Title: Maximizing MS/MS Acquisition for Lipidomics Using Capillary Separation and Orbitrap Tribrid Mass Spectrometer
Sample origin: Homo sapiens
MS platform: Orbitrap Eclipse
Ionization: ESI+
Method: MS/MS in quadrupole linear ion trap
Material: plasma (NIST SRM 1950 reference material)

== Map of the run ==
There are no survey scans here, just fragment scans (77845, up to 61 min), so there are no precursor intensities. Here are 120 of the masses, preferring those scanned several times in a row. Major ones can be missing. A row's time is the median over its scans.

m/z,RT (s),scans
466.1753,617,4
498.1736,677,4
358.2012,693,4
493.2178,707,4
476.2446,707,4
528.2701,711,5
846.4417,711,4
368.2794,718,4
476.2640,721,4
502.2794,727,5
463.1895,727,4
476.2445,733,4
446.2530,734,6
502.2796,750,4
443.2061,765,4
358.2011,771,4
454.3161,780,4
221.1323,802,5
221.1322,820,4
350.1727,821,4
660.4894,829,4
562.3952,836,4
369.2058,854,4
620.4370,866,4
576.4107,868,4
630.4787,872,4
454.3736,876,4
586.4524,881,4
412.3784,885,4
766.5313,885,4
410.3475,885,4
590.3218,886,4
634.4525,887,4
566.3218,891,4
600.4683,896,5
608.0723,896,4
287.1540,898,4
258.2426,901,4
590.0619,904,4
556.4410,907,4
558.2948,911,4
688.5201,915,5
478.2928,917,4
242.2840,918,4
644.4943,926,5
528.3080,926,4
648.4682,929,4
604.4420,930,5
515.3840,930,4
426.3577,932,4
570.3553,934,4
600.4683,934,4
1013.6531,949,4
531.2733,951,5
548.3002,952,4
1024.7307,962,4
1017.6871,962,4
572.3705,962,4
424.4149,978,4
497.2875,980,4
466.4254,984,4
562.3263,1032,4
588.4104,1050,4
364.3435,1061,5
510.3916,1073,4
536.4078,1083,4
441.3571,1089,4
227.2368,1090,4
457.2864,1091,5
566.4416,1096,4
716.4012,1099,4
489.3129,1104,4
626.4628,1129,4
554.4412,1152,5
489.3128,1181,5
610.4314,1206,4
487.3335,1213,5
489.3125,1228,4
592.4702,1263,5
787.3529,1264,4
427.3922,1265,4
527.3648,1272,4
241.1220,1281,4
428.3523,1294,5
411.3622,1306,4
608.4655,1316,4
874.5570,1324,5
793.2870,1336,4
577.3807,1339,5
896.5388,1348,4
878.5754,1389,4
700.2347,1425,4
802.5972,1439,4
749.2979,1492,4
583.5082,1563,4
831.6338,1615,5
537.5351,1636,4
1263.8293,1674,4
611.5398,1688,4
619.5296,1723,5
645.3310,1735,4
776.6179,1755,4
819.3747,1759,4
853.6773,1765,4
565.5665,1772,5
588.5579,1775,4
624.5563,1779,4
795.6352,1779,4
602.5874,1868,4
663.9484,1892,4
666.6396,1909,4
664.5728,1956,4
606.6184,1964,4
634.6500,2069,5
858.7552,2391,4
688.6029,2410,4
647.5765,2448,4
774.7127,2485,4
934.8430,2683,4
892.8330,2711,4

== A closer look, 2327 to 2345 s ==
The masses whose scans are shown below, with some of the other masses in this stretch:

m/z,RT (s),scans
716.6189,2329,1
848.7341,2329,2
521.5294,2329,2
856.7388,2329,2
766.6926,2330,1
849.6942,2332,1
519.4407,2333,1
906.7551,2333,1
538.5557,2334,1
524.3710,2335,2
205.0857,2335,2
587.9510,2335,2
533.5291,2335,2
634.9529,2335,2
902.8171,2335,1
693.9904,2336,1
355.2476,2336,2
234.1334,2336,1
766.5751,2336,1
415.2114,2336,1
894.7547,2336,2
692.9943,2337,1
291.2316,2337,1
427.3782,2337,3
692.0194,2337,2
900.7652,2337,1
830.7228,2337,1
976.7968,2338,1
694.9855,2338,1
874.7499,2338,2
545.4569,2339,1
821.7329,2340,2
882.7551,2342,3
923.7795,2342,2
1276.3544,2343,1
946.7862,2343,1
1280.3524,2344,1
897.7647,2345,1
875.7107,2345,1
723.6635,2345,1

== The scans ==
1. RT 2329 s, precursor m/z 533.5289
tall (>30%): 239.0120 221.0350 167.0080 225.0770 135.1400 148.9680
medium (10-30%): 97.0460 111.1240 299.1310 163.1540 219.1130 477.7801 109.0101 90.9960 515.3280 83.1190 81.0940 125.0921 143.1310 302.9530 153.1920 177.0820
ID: Ion formula probably C36H69O2+. Some main peaks are unassigned, so the spectrum may be mixed.

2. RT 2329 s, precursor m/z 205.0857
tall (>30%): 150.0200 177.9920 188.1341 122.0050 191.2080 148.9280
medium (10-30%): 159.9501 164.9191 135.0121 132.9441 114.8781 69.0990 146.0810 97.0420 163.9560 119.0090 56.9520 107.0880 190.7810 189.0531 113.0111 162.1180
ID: No annotation.

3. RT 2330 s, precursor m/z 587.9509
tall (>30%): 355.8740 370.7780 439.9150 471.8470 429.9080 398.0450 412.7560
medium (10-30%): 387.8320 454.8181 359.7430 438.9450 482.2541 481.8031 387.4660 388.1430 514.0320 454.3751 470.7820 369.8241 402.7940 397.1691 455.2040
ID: Likely inorganic or metal-containing ion. (p = 0.65)

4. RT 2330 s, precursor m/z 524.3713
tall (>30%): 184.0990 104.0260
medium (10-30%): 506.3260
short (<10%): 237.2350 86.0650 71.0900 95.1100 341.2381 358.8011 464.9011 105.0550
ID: The ion is C26H55NO7P+. This scan alone may not settle the call.

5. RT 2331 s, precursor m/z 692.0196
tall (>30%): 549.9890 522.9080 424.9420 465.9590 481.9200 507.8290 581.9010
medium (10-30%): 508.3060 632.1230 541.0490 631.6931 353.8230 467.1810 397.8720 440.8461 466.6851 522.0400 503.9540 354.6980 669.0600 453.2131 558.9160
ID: Likely inorganic or metal-containing ion. (p = 0.65)

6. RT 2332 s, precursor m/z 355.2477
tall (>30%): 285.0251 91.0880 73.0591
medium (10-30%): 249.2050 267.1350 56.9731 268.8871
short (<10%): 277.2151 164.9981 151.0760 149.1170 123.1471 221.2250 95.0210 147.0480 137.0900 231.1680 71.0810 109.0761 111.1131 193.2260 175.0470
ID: Ion formula probably C20H35O5+. This ion alone may not settle the call. Some main peaks are unassigned, so the spectrum may be mixed.

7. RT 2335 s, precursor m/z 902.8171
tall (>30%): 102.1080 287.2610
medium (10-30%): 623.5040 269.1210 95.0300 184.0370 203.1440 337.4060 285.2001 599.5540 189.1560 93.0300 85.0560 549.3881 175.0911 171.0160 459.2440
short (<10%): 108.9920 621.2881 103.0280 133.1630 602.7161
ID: Ion formula probably C57H108NO6+. Some main peaks are unassigned, so the spectrum may be mixed.

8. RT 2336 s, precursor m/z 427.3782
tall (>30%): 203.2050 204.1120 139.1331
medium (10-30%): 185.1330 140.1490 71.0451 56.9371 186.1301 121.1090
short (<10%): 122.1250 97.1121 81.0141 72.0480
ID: The ion is C26H51O4+. This scan alone may not settle the call. Some main peaks are unassigned, so the spectrum may be mixed.

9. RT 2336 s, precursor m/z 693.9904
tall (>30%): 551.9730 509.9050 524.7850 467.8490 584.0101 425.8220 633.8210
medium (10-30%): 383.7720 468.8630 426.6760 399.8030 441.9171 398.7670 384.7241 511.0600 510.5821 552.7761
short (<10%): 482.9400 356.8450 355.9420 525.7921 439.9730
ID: Likely inorganic or metal-containing ion. (p = 0.65)

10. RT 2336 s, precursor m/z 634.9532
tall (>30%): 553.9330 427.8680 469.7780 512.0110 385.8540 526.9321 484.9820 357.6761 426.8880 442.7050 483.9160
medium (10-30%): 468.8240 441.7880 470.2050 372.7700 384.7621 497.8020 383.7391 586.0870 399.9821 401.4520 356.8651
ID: Likely inorganic or metal-containing ion. (p = 0.65)

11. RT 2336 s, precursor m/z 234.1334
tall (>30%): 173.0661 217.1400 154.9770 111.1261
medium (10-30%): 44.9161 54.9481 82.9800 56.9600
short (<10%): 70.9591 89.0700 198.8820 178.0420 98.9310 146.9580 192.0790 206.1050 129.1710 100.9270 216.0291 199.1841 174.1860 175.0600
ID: Ion formula probably C10H20NO5+. Some main peaks are unassigned, so the spectrum may be mixed.

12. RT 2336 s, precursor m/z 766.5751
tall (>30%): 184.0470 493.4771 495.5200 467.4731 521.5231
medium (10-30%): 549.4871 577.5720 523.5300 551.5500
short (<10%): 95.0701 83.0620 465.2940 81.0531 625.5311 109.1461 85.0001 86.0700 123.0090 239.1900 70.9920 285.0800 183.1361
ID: Ion formula probably C44H81NO7P+.

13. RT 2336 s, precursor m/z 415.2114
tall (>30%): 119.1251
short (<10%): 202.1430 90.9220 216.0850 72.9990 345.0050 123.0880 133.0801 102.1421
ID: Ion formula probably C24H31O6+. This scan alone may not settle the call. Some main peaks are unassigned, so the spectrum may be mixed.

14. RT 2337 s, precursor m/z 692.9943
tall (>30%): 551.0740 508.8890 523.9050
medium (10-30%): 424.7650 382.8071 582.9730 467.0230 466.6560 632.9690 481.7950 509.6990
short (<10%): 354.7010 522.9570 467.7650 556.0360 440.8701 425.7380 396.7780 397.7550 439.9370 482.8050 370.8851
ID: Likely inorganic or metal-containing ion. (p = 0.65)

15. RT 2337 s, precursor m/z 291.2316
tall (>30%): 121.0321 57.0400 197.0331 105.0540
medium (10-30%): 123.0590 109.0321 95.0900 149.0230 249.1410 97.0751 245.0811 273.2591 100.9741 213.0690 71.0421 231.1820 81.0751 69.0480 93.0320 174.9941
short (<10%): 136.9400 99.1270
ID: Ion formula probably C19H31O2+. Some main peaks are unassigned, so the spectrum may be mixed.

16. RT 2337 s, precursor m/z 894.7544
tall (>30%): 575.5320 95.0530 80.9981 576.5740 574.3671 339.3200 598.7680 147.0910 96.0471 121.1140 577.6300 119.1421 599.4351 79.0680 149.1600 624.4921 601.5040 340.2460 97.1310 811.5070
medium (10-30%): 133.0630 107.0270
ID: Ion formula probably C57H100NO6+. Some main peaks are unassigned, so the spectrum may be mixed.

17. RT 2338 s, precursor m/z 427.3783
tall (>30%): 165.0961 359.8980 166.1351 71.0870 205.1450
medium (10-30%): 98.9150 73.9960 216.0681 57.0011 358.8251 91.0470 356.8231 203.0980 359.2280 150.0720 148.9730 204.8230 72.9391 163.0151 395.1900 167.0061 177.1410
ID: The ion is C26H51O4+. This scan alone may not settle the call. Some main peaks are unassigned, so the spectrum may be mixed.

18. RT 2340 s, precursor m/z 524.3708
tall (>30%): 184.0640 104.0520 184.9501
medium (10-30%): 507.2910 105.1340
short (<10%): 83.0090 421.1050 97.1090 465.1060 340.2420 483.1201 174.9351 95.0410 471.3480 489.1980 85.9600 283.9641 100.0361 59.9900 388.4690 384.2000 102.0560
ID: Ion formula probably C26H55NO7P+.

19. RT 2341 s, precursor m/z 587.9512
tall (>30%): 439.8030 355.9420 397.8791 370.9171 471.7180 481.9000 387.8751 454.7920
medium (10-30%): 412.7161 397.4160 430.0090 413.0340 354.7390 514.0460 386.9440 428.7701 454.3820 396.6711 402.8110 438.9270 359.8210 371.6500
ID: Likely inorganic or metal-containing ion. (p = 0.65)

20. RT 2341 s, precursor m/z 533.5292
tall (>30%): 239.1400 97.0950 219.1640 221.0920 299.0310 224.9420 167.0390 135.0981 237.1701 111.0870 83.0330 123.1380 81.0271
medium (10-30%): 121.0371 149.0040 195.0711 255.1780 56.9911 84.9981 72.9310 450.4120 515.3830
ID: Ion formula probably C36H69O2+. This scan alone may not settle the call. Some main peaks are unassigned, so the spectrum may be mixed.

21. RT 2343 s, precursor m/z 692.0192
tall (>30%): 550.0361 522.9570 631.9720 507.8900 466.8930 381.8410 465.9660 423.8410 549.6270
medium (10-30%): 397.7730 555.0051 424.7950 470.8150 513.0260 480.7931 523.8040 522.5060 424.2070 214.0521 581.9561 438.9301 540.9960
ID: Likely inorganic or metal-containing ion. (p = 0.65)

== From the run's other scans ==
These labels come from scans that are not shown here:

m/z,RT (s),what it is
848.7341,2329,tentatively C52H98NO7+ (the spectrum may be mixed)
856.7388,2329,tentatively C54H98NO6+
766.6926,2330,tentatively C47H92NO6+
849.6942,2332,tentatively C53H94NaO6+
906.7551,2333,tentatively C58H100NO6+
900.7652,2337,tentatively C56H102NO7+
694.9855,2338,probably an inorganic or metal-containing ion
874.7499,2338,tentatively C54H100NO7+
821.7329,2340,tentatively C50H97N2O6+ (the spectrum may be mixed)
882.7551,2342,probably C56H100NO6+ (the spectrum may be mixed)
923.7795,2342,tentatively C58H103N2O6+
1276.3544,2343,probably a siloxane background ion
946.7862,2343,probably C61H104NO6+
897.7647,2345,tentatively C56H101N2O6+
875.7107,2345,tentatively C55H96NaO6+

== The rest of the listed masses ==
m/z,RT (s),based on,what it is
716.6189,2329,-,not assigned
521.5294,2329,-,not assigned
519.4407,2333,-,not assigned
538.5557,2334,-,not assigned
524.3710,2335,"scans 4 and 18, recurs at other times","probably C26H55NO7P+ (perhaps background, or a peak's tail)"
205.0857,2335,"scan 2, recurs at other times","not assigned (perhaps background, or a peak's tail)"
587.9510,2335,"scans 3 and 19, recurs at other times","probably an inorganic or metal-containing ion (perhaps background, or a peak's tail)"
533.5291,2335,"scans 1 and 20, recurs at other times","tentatively C36H69O2+ (the spectrum may be mixed) (perhaps background, or a peak's tail)"
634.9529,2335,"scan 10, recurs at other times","probably an inorganic or metal-containing ion (perhaps background, or a peak's tail)"
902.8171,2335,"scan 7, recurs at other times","tentatively C57H108NO6+ (the spectrum may be mixed) (perhaps background, or a peak's tail)"
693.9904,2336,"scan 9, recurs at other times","probably an inorganic or metal-containing ion (perhaps background, or a peak's tail)"
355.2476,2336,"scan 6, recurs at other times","tentatively C20H35O5+ (the spectrum may be mixed) (perhaps background, or a peak's tail)"
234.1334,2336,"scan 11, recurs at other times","tentatively C10H20NO5+ (the spectrum may be mixed) (perhaps background, or a peak's tail)"
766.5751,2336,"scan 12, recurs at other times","tentatively C44H81NO7P+ (perhaps background, or a peak's tail)"
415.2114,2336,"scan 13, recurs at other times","tentatively C24H31O6+ (the spectrum may be mixed) (perhaps background, or a peak's tail)"
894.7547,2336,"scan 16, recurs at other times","tentatively C57H100NO6+ (the spectrum may be mixed) (perhaps background, or a peak's tail)"
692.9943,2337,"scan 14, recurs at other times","probably an inorganic or metal-containing ion (perhaps background, or a peak's tail)"
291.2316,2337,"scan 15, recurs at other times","tentatively C19H31O2+ (the spectrum may be mixed) (perhaps background, or a peak's tail)"
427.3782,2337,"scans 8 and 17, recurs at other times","probably C26H51O4+ (the spectrum may be mixed) (perhaps background, or a peak's tail)"
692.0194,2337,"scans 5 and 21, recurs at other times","probably an inorganic or metal-containing ion (perhaps background, or a peak's tail)"
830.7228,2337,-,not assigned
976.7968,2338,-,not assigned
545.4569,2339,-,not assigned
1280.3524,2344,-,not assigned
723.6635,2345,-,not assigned